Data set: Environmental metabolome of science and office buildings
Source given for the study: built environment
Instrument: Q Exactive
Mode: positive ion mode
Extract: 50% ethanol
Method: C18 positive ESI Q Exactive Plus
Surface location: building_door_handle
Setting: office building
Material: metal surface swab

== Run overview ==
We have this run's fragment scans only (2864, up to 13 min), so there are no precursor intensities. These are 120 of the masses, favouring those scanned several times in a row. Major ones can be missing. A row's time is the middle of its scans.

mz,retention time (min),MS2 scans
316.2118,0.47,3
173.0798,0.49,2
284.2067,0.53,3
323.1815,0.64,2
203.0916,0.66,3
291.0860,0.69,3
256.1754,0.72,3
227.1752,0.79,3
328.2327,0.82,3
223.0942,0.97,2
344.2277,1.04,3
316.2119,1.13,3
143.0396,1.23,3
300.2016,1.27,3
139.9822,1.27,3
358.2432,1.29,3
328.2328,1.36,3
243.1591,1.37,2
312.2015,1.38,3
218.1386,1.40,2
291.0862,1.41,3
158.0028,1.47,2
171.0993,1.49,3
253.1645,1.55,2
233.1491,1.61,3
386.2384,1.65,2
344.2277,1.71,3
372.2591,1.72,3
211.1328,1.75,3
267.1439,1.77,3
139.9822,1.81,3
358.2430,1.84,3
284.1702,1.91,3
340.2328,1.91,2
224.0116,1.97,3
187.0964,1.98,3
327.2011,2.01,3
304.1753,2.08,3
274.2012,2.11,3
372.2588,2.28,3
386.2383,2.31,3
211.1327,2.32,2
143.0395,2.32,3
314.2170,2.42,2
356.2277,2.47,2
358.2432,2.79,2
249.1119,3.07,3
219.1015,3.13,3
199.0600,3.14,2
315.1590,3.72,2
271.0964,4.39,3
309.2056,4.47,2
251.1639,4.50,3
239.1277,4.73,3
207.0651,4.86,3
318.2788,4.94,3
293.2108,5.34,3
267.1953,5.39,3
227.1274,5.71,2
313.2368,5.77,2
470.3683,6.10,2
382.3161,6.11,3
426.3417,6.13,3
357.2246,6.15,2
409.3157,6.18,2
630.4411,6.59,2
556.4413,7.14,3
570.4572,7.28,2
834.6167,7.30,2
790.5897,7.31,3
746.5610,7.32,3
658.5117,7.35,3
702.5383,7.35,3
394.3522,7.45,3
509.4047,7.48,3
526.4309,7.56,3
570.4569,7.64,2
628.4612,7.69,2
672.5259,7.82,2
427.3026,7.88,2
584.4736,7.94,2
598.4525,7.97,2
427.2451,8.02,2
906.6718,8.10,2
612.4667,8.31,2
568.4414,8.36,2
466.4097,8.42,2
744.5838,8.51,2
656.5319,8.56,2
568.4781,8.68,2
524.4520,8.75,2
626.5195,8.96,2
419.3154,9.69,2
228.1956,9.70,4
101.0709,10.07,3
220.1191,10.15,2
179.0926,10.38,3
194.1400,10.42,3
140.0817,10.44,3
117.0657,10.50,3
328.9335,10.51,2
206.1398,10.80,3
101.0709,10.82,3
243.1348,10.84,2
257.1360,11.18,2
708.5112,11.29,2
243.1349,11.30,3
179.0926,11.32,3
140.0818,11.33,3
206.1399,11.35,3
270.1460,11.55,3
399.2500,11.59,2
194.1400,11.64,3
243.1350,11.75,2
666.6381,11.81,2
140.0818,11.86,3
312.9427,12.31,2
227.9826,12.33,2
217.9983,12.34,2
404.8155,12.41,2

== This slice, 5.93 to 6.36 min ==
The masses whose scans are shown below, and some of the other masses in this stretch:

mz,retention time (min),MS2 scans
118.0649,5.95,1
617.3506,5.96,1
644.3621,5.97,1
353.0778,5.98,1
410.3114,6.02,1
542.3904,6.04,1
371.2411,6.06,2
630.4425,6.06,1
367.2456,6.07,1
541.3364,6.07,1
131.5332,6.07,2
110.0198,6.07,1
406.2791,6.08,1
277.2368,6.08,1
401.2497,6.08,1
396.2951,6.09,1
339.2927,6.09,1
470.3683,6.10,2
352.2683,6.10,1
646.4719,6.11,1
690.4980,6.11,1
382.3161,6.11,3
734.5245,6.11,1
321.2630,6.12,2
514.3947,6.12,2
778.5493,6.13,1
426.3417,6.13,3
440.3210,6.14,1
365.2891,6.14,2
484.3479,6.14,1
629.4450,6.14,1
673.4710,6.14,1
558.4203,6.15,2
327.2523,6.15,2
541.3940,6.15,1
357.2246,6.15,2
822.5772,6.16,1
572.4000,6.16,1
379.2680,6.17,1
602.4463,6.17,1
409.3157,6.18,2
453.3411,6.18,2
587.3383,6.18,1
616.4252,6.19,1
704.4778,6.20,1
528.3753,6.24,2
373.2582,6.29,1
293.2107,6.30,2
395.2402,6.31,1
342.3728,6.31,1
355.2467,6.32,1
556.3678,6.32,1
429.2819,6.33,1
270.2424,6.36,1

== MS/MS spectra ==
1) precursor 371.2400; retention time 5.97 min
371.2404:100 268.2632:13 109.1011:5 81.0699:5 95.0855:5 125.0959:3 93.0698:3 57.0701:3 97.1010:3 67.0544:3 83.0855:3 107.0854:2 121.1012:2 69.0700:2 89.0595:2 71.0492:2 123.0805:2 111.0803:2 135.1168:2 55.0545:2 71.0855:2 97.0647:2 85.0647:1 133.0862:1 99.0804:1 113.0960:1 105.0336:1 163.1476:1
Best ion formula, uncertain: C18H36NaO6+. The call may need more than this one scan.
Annotated peaks: 55.0545 C4H7+; 57.0701 C4H9+; 67.0544 C5H7+; 69.0700 C5H9+; 71.0492 C4H7O+; 71.0855 C5H11+; 81.0699 C6H9+; 83.0855 C6H11+; 85.0647 C5H9O+; 89.0595 C4H9O2+; 93.0698 C7H9+; 95.0855 C7H11+; 97.0647 C6H9O+; 97.1010 C7H13+; 99.0804 C6H11O+; 105.0336 C7H5O+; 107.0854 C8H11+; 109.1011 C8H13+; 111.0803 C7H11O+; 113.0960 C7H13O+; 121.1012 C9H13+; 123.0805 C8H11O+; 125.0959 C8H13O+; 133.0862 C6H13O3+; 135.1168 C10H15+; 163.1476 C12H19+; 371.2404 C18H36NaO6+ precursor

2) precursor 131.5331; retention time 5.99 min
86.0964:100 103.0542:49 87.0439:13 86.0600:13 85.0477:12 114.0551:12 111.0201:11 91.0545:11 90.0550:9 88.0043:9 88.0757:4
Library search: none. No formula scored well.

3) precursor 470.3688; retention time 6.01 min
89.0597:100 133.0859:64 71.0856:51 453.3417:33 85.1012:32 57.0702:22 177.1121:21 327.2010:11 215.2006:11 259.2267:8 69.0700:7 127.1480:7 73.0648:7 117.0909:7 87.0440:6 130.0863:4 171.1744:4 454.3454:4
Tentatively CCCCCCCCCOCCOCCOCCOCCOCCOCCOCCO or a related isomer (C23H48O8, [M+NH4]+).
Annotated peaks: 57.0702 C4H9+; 69.0700 C5H9+; 71.0856 C5H11+; 73.0648 C4H9O+; 85.1012 C6H13+; 87.0440 C4H7O2+; 89.0597 C4H9O2+; 117.0909 C6H13O2+; 127.1480 C9H19+; 133.0859 C6H13O3+; 171.1744 C11H23O+; 177.1121 C8H17O4+; 215.2006 C13H27O2+; 327.2010 C14H31O8+; 453.3417 C23H49O8+ (NH3 lost)
Structure candidates for C23H48O8 [M+NH4]+, most likely first: CCCCCCCCCOCCOCCOCCOCCOCCOCCOCCO: 39%; something else: 61%

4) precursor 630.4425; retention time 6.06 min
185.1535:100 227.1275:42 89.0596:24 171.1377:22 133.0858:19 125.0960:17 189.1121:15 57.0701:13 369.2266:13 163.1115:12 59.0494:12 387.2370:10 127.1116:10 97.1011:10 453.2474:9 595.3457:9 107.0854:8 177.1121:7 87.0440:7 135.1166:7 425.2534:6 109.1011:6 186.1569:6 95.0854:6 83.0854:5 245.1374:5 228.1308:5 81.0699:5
Likely formula C30H60O12 ([M+NH4]+, ion C30H64NO12+). A better scan would help confirm this.
Annotated peaks: 57.0701 C4H9+; 59.0494 C3H7O+; 81.0699 C6H9+; 83.0854 C6H11+; 87.0440 C4H7O2+; 89.0596 C4H9O2+; 95.0854 C7H11+; 97.1011 C7H13+; 107.0854 C8H11+; 109.1011 C8H13+; 125.0960 C8H13O+; 127.1116 C8H15O+; 133.0858 C6H13O3+; 135.1166 C10H15+; 163.1115 C11H15O+; 171.1377 C10H19O2+; 177.1121 C8H17O4+; 185.1535 C11H21O2+; 189.1121 C9H17O4+; 227.1275 C12H19O4+; 245.1374 C12H21O5+

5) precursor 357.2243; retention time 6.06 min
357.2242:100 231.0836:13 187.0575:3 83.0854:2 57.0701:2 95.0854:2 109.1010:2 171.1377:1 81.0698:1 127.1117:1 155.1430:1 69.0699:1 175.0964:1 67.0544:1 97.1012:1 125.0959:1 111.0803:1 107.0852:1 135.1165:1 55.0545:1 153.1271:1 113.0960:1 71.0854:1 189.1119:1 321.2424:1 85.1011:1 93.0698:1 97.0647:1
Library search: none. No formula scored well. Small ions: 171.1377 C10H19O2+, 155.1430 C10H19O+, 153.1271 C10H17O+, 135.1165 C10H15+, 127.1117 C8H15O+, 125.0959 C8H13O+, 113.0960 C7H13O+, 111.0803 C7H11O+, 109.1010 C8H13+, 107.0852 C8H11+, 97.1012 C7H13+, 95.0854 C7H11+, 93.0698 C7H9+, 85.1011 C6H13+, 83.0854 C6H11+, 81.0698 C6H9+, 71.0854 C5H11+, 69.0699 C5H9+, 67.0544 C5H7+, 57.0701 C4H9+, 55.0545 C4H7+.

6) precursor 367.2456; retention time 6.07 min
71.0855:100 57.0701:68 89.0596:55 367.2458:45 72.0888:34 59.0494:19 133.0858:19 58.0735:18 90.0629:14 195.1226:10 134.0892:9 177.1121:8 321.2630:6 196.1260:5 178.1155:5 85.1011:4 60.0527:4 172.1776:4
Best ion formula, uncertain: C19H36NaO5+. This ion alone may not settle the call.
Annotated peaks: 57.0701 C4H9+; 59.0494 C3H7O+; 71.0855 C5H11+; 85.1011 C6H13+; 195.1226 C8H19O5+; 367.2458 C19H36NaO5+ precursor

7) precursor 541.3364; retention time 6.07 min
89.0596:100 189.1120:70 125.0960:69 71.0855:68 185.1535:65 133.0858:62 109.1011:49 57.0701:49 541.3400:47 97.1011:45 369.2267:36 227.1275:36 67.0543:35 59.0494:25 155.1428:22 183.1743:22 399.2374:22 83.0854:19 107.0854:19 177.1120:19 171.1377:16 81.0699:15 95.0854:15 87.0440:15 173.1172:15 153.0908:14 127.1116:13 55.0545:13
Best ion formula, uncertain: C29H49O9+.
Annotated peaks: 55.0545 C4H7+; 57.0701 C4H9+; 59.0494 C3H7O+; 67.0543 C5H7+; 71.0855 C5H11+; 81.0699 C6H9+; 83.0854 C6H11+; 87.0440 C4H7O2+; 89.0596 C4H9O2+; 95.0854 C7H11+; 97.1011 C7H13+; 107.0854 C8H11+; 109.1011 C8H13+; 125.0960 C8H13O+; 127.1116 C8H15O+; 133.0858 C6H13O3+; 153.0908 C9H13O2+; 155.1428 C10H19O+; 171.1377 C10H19O2+; 173.1172 C9H17O3+; 177.1120 C8H17O4+; 183.1743 C12H23O+; 185.1535 C11H21O2+; 189.1120 C9H17O4+; 227.1275 C12H19O4+; 369.2267 C20H33O6+; 399.2374 C21H35O7+; 541.3400 C29H49O9+ precursor

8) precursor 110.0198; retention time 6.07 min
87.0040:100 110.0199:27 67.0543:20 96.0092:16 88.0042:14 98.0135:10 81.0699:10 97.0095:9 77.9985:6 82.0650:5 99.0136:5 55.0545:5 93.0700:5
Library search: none. No formula scored well.

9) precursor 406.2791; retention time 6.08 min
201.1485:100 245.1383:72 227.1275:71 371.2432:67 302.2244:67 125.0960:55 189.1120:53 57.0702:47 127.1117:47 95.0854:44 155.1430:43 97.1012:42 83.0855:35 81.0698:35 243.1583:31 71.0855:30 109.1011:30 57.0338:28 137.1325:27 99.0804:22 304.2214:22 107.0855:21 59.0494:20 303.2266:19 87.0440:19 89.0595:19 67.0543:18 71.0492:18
Best ion formula, uncertain: C20H40NO7+.
Annotated peaks: 57.0338 C3H5O+; 57.0702 C4H9+; 59.0494 C3H7O+; 67.0543 C5H7+; 71.0492 C4H7O+; 71.0855 C5H11+; 81.0698 C6H9+; 83.0855 C6H11+; 87.0440 C4H7O2+; 89.0595 C4H9O2+; 95.0854 C7H11+; 97.1012 C7H13+; 99.0804 C6H11O+; 107.0855 C8H11+; 109.1011 C8H13+; 125.0960 C8H13O+; 127.1117 C8H15O+; 137.1325 C10H17+; 155.1430 C10H19O+; 189.1120 C9H17O4+; 201.1485 C11H21O3+; 243.1583 C13H23O4+; 245.1383 C12H21O5+; 371.2432 C20H35O6+ (H2O + NH3 lost)

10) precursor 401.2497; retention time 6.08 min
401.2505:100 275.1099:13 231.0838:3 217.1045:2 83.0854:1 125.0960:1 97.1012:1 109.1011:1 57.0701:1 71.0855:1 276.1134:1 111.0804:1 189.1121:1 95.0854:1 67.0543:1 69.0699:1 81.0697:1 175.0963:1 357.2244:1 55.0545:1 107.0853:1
Likely formula C19H38O7 ([M+Na]+, ion C19H38NaO7+). This ion alone may not settle the call.
Annotated peaks: 55.0545 C4H7+; 57.0701 C4H9+; 67.0543 C5H7+; 69.0699 C5H9+; 71.0855 C5H11+; 81.0697 C6H9+; 83.0854 C6H11+; 95.0854 C7H11+; 97.1012 C7H13+; 107.0853 C8H11+; 109.1011 C8H13+; 111.0804 C7H11O+; 125.0960 C8H13O+; 175.0963 C8H15O4+; 189.1121 C9H17O4+; 217.1045 C8H18NaO5+; 231.0838 C8H16NaO6+; 275.1099 C10H20NaO7+; 357.2244 C17H34NaO6+ (C2H4O lost); 401.2505 C19H38NaO7+ precursor

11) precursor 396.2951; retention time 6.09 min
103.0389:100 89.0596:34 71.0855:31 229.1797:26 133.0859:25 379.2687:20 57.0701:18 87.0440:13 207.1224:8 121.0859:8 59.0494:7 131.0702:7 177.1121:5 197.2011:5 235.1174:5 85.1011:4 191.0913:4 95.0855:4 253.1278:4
Comes out with scan 10, and together they fit one molecule, C19H38O7, as [M+Na]+ there and [M+NH4]+ here. That would make the ion C19H42NO7+.
Annotated peaks: 57.0701 C4H9+; 59.0494 C3H7O+; 71.0855 C5H11+; 85.1011 C6H13+; 87.0440 C4H7O2+; 89.0596 C4H9O2+; 95.0855 C7H11+; 103.0389 C4H7O3+; 121.0859 C5H13O3+; 131.0702 C6H11O3+; 133.0859 C6H13O3+; 177.1121 C8H17O4+; 191.0913 C8H15O5+; 207.1224 C9H19O5+; 253.1278 C10H21O7+; 379.2687 C19H39O7+ (NH3 lost)
Structure candidates for C19H38O7 [M+NH4]+, most likely first: 2-[2-[2-[2-(2-nonoxyethoxy)ethoxy]ethoxy]ethoxy]acetic acid, CCCCCCCCCOCCOCCOCCOCCOCC(=O)O (in silico): 21%; something else: 79%

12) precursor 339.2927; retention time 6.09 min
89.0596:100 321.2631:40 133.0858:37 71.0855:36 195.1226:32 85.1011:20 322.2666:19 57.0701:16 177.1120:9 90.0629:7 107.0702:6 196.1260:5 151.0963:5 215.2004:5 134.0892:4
Likely formula C17H36O5 ([M+NH4]+, ion C17H40NO5+). The selected precursor is its M+1 isotope peak.

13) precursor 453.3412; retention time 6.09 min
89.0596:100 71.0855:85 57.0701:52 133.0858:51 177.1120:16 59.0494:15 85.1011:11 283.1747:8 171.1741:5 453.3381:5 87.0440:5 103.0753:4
[M+H]+ of C23H48O8; best candidate, uncertain: CCCCCCCCCOCCOCCOCCOCCOCCOCCOCCO.
Annotated peaks: 57.0701 C4H9+; 59.0494 C3H7O+; 71.0855 C5H11+; 85.1011 C6H13+; 87.0440 C4H7O2+; 89.0596 C4H9O2+; 103.0753 C5H11O2+; 133.0858 C6H13O3+; 171.1741 C11H23O+; 177.1120 C8H17O4+; 283.1747 C12H27O7+; 453.3381 C23H49O8+ precursor
Structure candidates for C23H48O8 [M+H]+, most likely first: CCCCCCCCCOCCOCCOCCOCCOCCOCCOCCO: 54%; CC(C)CCCCCCOCCOCCOCCOCCOCCOCCOCCO (in silico): 3%; something else: 43%

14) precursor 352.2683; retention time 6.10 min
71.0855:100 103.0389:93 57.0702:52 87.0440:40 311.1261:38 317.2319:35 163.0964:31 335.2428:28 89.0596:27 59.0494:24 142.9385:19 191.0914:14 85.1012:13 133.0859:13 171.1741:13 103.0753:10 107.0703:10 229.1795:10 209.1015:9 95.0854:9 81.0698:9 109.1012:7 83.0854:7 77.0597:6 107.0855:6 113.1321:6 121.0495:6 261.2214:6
Likely formula C17H34O6 ([M+NH4]+, ion C17H38NO6+). A better scan would help confirm this.
Annotated peaks: 57.0702 C4H9+; 59.0494 C3H7O+; 71.0855 C5H11+; 77.0597 C3H9O2+; 81.0698 C6H9+; 83.0854 C6H11+; 85.1012 C6H13+; 87.0440 C4H7O2+; 89.0596 C4H9O2+; 95.0854 C7H11+; 103.0389 C4H7O3+; 103.0753 C5H11O2+; 107.0703 C4H11O3+; 107.0855 C8H11+; 109.1012 C8H13+; 113.1321 C8H17+; 121.0495 C4H9O4+; 133.0859 C6H13O3+; 163.0964 C7H15O4+; 171.1741 C11H23O+; 191.0914 C8H15O5+; 209.1015 C8H17O6+; 317.2319 C17H33O5+ (H2O + NH3 lost); 335.2428 C17H35O6+ (NH3 lost)
Structure candidates for C17H34O6 [M+NH4]+, most likely first: 2-[2-[2-(2-nonoxyethoxy)ethoxy]ethoxy]acetic acid, CCCCCCCCCOCCOCCOCCOCC(=O)O: 32%; something else: 68%

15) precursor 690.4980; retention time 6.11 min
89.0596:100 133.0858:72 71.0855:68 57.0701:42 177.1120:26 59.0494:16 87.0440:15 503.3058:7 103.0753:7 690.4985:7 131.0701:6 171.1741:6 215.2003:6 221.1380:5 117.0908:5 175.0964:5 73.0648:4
[M+NH4]+ of C33H68O13; best candidate, uncertain: CCCCCCCCCOCCOCCOCCOCCOCCOCCOCCOCCOCCOCCOCCOCCO.
Annotated peaks: 57.0701 C4H9+; 59.0494 C3H7O+; 71.0855 C5H11+; 73.0648 C4H9O+; 87.0440 C4H7O2+; 89.0596 C4H9O2+; 103.0753 C5H11O2+; 117.0908 C6H13O2+; 131.0701 C6H11O3+; 133.0858 C6H13O3+; 171.1741 C11H23O+; 175.0964 C8H15O4+; 177.1120 C8H17O4+; 215.2003 C13H27O2+; 221.1380 C10H21O5+; 503.3058 C22H47O12+; 690.4985 C33H72NO13+ precursor
Structure candidates for C33H68O13 [M+NH4]+, most likely first: CCCCCCCCCOCCOCCOCCOCCOCCOCCOCCOCCOCCOCCOCCOCCO: 53%; something else: 47%

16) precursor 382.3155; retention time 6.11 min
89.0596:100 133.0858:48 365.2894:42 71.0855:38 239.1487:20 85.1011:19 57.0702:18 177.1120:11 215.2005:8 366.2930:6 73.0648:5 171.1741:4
Tentatively 3,6,9,12,15-Pentaoxatetracosan-1-ol, CCCCCCCCCOCCOCCOCCOCCOCCO or a related isomer (C19H40O6, [M+NH4]+).
Annotated peaks: 57.0702 C4H9+; 71.0855 C5H11+; 73.0648 C4H9O+; 85.1011 C6H13+; 89.0596 C4H9O2+; 133.0858 C6H13O3+; 171.1741 C11H23O+; 177.1120 C8H17O4+; 239.1487 C10H23O6+; 365.2894 C19H41O6+ (NH3 lost)
Structure candidates for C19H40O6 [M+NH4]+, most likely first: 3,6,9,12,15-Pentaoxatetracosan-1-ol, CCCCCCCCCOCCOCCOCCOCCOCCO: 37%; CCC(C)CCCCCOCCOCCOCCOCCOCCO: 7%; CCCCCCC(C)COCCOCCOCCOCCOCCO: 7%; CCCC(C)CCCCOCCOCCOCCOCCOCCO: 5%; CCCCCC(C)CCOCCOCCOCCOCCOCCO: 5%; something else: 39%

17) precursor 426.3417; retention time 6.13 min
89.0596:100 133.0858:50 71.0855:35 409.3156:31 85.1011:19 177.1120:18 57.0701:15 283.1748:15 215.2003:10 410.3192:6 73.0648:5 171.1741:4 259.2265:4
[M+NH4]+ of C21H44O7; best candidate, uncertain: CCCCCCCCCOCCOCCOCCOCCOCCOCCO.
Annotated peaks: 57.0701 C4H9+; 71.0855 C5H11+; 73.0648 C4H9O+; 85.1011 C6H13+; 89.0596 C4H9O2+; 133.0858 C6H13O3+; 171.1741 C11H23O+; 177.1120 C8H17O4+; 215.2003 C13H27O2+; 283.1748 C12H27O7+; 409.3156 C21H45O7+ (NH3 lost)
Structure candidates for C21H44O7 [M+NH4]+, most likely first: CCCCCCCCCOCCOCCOCCOCCOCCOCCO: 64%; something else: 36%

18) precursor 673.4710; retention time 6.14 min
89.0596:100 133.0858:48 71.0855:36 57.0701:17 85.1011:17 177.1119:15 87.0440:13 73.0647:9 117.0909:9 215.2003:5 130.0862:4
Comes out with scan 15, and together they fit one molecule, C33H68O13, as [M+NH4]+ there and [M+H]+ here. Tentatively CCCCCCCCCOCCOCCOCCOCCOCCOCCOCCOCCOCCOCCOCCOCCO or a related isomer (C33H68O13, [M+H]+).
Annotated peaks: 57.0701 C4H9+; 71.0855 C5H11+; 73.0647 C4H9O+; 85.1011 C6H13+; 87.0440 C4H7O2+; 89.0596 C4H9O2+; 117.0909 C6H13O2+; 133.0858 C6H13O3+; 177.1119 C8H17O4+; 215.2003 C13H27O2+
Structure candidates for C33H68O13 [M+H]+, most likely first: CCCCCCCCCOCCOCCOCCOCCOCCOCCOCCOCCOCCOCCOCCOCCO: 41%; something else: 59%

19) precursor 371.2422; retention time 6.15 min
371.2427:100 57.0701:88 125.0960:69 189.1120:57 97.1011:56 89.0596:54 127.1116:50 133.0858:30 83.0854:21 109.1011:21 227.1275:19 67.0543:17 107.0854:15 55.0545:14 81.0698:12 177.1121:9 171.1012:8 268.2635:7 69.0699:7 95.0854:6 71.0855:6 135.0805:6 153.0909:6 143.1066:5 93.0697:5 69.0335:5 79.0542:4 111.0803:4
Best ion formula, uncertain: C20H35O6+.
Annotated peaks: 55.0545 C4H7+; 57.0701 C4H9+; 67.0543 C5H7+; 69.0335 C4H5O+; 69.0699 C5H9+; 71.0855 C5H11+; 79.0542 C6H7+; 81.0698 C6H9+; 83.0854 C6H11+; 89.0596 C4H9O2+; 93.0697 C7H9+; 95.0854 C7H11+; 97.1011 C7H13+; 107.0854 C8H11+; 109.1011 C8H13+; 111.0803 C7H11O+; 125.0960 C8H13O+; 127.1116 C8H15O+; 133.0858 C6H13O3+; 135.0805 C9H11O+; 143.1066 C8H15O2+; 153.0909 C9H13O2+; 171.1012 C9H15O3+; 177.1121 C8H17O4+; 189.1120 C9H17O4+; 227.1275 C12H19O4+; 371.2427 C20H35O6+ precursor

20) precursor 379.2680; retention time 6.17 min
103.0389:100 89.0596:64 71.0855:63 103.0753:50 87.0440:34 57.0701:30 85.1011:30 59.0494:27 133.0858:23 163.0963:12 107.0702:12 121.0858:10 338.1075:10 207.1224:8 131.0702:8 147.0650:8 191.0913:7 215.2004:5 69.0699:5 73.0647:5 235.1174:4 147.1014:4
Appears at about the same time as scan 10, and together they fit one molecule, C19H38O7, as [M+Na]+ there and [M+H]+ here. From this scan alone: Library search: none. Tentative formulas, best first: C19H39O7+, score 0.32. Small ions: 163.0963 C7H15O4+, 147.0650 C6H11O4+, 133.0858 C6H13O3+, 131.0702 C6H11O3+, 121.0858 C5H13O3+, 107.0702 C4H11O3+, 103.0753 C5H11O2+, 103.0389 C4H7O3+, 89.0596 C4H9O2+, 87.0440 C4H7O2+, 85.1011 C6H13+, 71.0855 C5H11+, 59.0494 C3H7O+, 57.0701 C4H9+. Commonly read as 133.0858 (polyethylene glycol unit), 89.0596 (polyethylene glycol unit), though other structures fit.

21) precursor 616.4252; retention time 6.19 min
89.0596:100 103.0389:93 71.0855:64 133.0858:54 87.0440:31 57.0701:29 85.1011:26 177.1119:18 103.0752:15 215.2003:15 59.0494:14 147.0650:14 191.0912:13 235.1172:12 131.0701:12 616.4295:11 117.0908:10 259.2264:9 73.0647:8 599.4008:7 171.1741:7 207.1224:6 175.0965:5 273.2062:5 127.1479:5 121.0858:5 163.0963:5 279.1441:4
Likely formula C29H58O12 ([M+NH4]+, ion C29H62NO12+).
Annotated peaks: 57.0701 C4H9+; 59.0494 C3H7O+; 71.0855 C5H11+; 73.0647 C4H9O+; 85.1011 C6H13+; 87.0440 C4H7O2+; 89.0596 C4H9O2+; 103.0389 C4H7O3+; 103.0752 C5H11O2+; 117.0908 C6H13O2+; 121.0858 C5H13O3+; 127.1479 C9H19+; 131.0701 C6H11O3+; 133.0858 C6H13O3+; 147.0650 C6H11O4+; 163.0963 C7H15O4+; 171.1741 C11H23O+; 175.0965 C8H15O4+; 177.1119 C8H17O4+; 191.0912 C8H15O5+; 207.1224 C9H19O5+; 215.2003 C13H27O2+; 235.1172 C10H19O6+; 259.2264 C15H31O3+; 273.2062 C15H29O4+; 279.1441 C12H23O7+; 599.4008 C29H59O12+ (NH3 lost); 616.4295 C29H62NO12+ precursor
Structure candidates for C29H58O12 [M+NH4]+, most likely first: CCCCCCCCCOCCOCCOCCOCCOCCOCCOCCOCCOCCOCC(=O)O: 49%; CCCCCCCCCOCCOCCOC(=O)COCCOCCOCCOCCOCCOCCOCCO (in silico): 4%; something else: 47%

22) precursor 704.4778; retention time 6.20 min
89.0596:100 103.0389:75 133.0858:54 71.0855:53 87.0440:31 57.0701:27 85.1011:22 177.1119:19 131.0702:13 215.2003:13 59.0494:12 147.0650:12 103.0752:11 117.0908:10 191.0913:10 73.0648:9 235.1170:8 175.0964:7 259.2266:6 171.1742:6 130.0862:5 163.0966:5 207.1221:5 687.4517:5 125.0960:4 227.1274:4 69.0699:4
Best ion formula, uncertain: C33H70NO14+.
Annotated peaks: 57.0701 C4H9+; 59.0494 C3H7O+; 69.0699 C5H9+; 71.0855 C5H11+; 73.0648 C4H9O+; 85.1011 C6H13+; 87.0440 C4H7O2+; 89.0596 C4H9O2+; 103.0389 C4H7O3+; 103.0752 C5H11O2+; 117.0908 C6H13O2+; 125.0960 C8H13O+; 131.0702 C6H11O3+; 133.0858 C6H13O3+; 147.0650 C6H11O4+; 163.0966 C7H15O4+; 171.1742 C11H23O+; 175.0964 C8H15O4+; 177.1119 C8H17O4+; 191.0913 C8H15O5+; 207.1221 C9H19O5+; 215.2003 C13H27O2+; 227.1274 C12H19O4+; 235.1170 C10H19O6+; 259.2266 C15H31O3+; 687.4517 C33H67O14+ (NH3 lost)

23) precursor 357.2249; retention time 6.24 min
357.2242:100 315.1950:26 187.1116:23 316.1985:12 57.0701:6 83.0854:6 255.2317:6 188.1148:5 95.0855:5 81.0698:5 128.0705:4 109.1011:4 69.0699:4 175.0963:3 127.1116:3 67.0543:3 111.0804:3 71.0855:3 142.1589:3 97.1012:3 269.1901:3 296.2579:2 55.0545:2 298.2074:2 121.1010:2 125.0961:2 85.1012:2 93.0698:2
Appears at about the same time as scan 14, and together they fit one molecule, C17H34O6, as [M+NH4]+ there and [M+Na]+ here. Going by this scan only: Best ion formula, uncertain: C22H30NO3+. The selected precursor is its M+1 isotope peak.

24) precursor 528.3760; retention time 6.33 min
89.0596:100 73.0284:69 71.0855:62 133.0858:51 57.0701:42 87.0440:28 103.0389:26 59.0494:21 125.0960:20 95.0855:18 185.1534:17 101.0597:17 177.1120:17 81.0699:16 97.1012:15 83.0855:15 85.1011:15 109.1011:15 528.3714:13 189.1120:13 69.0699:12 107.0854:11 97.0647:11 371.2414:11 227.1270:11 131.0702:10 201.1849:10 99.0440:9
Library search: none. No formula scored well. Small ions: 133.0858 C6H13O3+, 131.0702 C6H11O3+, 125.0960 C8H13O+, 109.1011 C8H13+, 107.0854 C8H11+, 103.0389 C4H7O3+, 101.0597 C5H9O2+, 99.0440 C5H7O2+, 97.1012 C7H13+, 97.0647 C6H9O+, 95.0855 C7H11+, 89.0596 C4H9O2+, 87.0440 C4H7O2+, 85.1011 C6H13+, 83.0855 C6H11+, 81.0699 C6H9+, 73.0284 C3H5O2+, 71.0855 C5H11+, 69.0699 C5H9+, 59.0494 C3H7O+, 57.0701 C4H9+. Commonly read as 133.0858 (polyethylene glycol unit), 89.0596 (polyethylene glycol unit), though other structures fit.

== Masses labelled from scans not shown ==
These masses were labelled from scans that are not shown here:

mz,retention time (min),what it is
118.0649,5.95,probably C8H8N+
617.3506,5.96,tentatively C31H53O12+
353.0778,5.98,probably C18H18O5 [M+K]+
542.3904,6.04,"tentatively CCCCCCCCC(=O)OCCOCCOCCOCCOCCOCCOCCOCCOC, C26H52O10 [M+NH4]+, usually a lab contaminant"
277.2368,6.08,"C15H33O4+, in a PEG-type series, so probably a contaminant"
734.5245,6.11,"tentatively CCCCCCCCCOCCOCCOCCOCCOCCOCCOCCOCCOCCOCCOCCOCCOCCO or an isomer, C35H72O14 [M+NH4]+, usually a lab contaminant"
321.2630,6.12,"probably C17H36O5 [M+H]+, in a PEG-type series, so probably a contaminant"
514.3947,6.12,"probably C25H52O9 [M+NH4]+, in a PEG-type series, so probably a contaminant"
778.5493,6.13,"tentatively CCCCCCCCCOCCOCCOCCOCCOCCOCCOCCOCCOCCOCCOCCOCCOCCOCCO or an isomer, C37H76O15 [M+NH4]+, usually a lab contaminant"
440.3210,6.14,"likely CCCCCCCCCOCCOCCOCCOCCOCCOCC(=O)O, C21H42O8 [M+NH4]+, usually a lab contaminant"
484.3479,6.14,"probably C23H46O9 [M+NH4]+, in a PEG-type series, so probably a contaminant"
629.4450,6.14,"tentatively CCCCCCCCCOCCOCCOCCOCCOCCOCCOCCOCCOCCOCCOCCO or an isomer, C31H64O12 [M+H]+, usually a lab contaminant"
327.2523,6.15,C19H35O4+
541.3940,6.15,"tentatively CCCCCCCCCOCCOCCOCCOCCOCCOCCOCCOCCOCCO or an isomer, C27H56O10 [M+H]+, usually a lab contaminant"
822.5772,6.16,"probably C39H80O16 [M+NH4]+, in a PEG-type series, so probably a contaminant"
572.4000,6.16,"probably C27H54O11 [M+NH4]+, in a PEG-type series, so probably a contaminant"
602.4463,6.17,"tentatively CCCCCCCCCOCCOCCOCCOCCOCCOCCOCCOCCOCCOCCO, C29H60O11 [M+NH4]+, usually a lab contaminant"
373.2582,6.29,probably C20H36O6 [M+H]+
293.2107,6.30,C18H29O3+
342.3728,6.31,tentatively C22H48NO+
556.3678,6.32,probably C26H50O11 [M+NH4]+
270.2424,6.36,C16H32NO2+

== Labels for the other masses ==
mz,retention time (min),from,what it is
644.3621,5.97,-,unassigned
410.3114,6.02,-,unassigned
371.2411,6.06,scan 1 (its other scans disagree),tentatively C18H36NaO6+
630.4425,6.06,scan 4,probably C30H60O12 [M+NH4]+
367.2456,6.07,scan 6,tentatively C19H36NaO5+
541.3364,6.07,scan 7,tentatively C29H49O9+
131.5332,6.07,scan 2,unassigned
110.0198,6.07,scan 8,unassigned
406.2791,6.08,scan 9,tentatively C20H40NO7+
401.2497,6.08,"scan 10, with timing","probably [M+Na]+ of the molecule that gives 396.2951 (C19H38O7), in a PEG-type series, so probably a contaminant"
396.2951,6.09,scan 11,"probably C19H38O7 [M+NH4]+, in a PEG-type series, so probably a contaminant"
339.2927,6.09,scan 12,perhaps an isotope peak of C17H40NO5+
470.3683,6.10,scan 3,"tentatively CCCCCCCCCOCCOCCOCCOCCOCCOCCOCCO or an isomer, C23H48O8 [M+NH4]+, usually a lab contaminant"
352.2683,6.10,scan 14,"probably C17H34O6 [M+NH4]+, in a PEG-type series, so probably a contaminant"
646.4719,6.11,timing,"probably [M+NH4]+ of the molecule that gives 629.4450 (tentatively CCCCCCCCCOCCOCCOCCOCCOCCOCCOCCOCCOCCOCCOCCO or an isomer), usually a lab contaminant"
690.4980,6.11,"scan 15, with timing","probably [M+NH4]+ of the molecule that gives 673.4710 (C33H68O13), usually a lab contaminant"
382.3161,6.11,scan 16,"tentatively 3,6,9,12,15-Pentaoxatetracosan-1-ol or an isomer, C19H40O6 [M+NH4]+, usually a lab contaminant"
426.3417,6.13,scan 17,"tentatively CCCCCCCCCOCCOCCOCCOCCOCCOCCO, C21H44O7 [M+NH4]+, usually a lab contaminant"
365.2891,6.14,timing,"probably [M+H]+ of the molecule that gives 382.3161 (tentatively 3,6,9,12,15-Pentaoxatetracosan-1-ol or an isomer), usually a lab contaminant"
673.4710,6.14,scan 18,"tentatively CCCCCCCCCOCCOCCOCCOCCOCCOCCOCCOCCOCCOCCOCCOCCO or an isomer, C33H68O13 [M+H]+, usually a lab contaminant"
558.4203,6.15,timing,"probably [M+NH4]+ of the molecule that gives 541.3940 (tentatively CCCCCCCCCOCCOCCOCCOCCOCCOCCOCCOCCOCCO or an isomer), usually a lab contaminant"
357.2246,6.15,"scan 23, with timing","probably [M+Na]+ of the molecule that gives 352.2683 (C17H34O6), in a PEG-type series, so probably a contaminant"
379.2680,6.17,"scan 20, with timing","probably [M+H]+ of the molecule that gives 396.2951 (C19H38O7), in a PEG-type series, so probably a contaminant"
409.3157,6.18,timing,"probably [M+H]+ of the molecule that gives 426.3417 (tentatively CCCCCCCCCOCCOCCOCCOCCOCCOCCO), usually a lab contaminant"
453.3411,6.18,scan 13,"tentatively CCCCCCCCCOCCOCCOCCOCCOCCOCCOCCO, C23H48O8 [M+H]+, usually a lab contaminant"
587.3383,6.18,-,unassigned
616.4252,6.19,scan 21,"probably C29H58O12 [M+NH4]+, in a PEG-type series, so probably a contaminant"
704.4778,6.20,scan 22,"tentatively C33H70NO14+, in a PEG-type series, so probably a contaminant"
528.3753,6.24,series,"probably a PEG-type polymer or detergent, one of a series 44.026 Da apart in neutral mass"
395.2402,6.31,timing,probably [M+Na]+ of the molecule that gives 373.2582 (C20H36O6)
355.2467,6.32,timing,probably [M+H-H2O]+ of the molecule that gives 373.2582 (C20H36O6)
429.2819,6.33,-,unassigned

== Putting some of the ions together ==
- At 6.09 min, 3 masses probably come from one molecule, C19H38O7, in a PEG-type series, so probably a contaminant: 396.2951 [M+NH4]+, 379.2680 [M+H]+ and 401.2497 [M+Na]+.
- At 6.10 min, 2 masses probably come from one molecule, C17H34O6, in a PEG-type series, so probably a contaminant: 352.2683 [M+NH4]+ and 357.2246 [M+Na]+.
- At 6.11 min, 2 masses probably come from one molecule, tentatively 3,6,9,12,15-Pentaoxatetracosan-1-ol or an isomer (C19H40O6), usually a lab contaminant: 382.3161 [M+NH4]+ and 365.2891 [M+H]+.
- At 6.13 min, 2 masses probably come from one molecule, tentatively CCCCCCCCCOCCOCCOCCOCCOCCOCCO (C21H44O7), usually a lab contaminant: 426.3417 [M+NH4]+ and 409.3157 [M+H]+.
- At 6.14 min, 2 masses probably come from one molecule, tentatively CCCCCCCCCOCCOCCOCCOCCOCCOCCOCCOCCOCCOCCOCCO or an isomer (C31H64O12), usually a lab contaminant: 629.4450 [M+H]+ and 646.4719 [M+NH4]+.
- At 6.14 min, 2 masses probably come from one molecule, tentatively CCCCCCCCCOCCOCCOCCOCCOCCOCCOCCOCCOCCOCCOCCOCCO or an isomer (C33H68O13), usually a lab contaminant: 673.4710 [M+H]+ and 690.4980 [M+NH4]+.
- At 6.15 min, 2 masses probably come from one molecule, tentatively CCCCCCCCCOCCOCCOCCOCCOCCOCCOCCOCCOCCO or an isomer (C27H56O10), usually a lab contaminant: 541.3940 [M+H]+ and 558.4203 [M+NH4]+.
- At 6.29 min, 3 masses probably come from one molecule, C20H36O6: 373.2582 [M+H]+, 395.2402 [M+Na]+ and 355.2467 [M+H-H2O]+.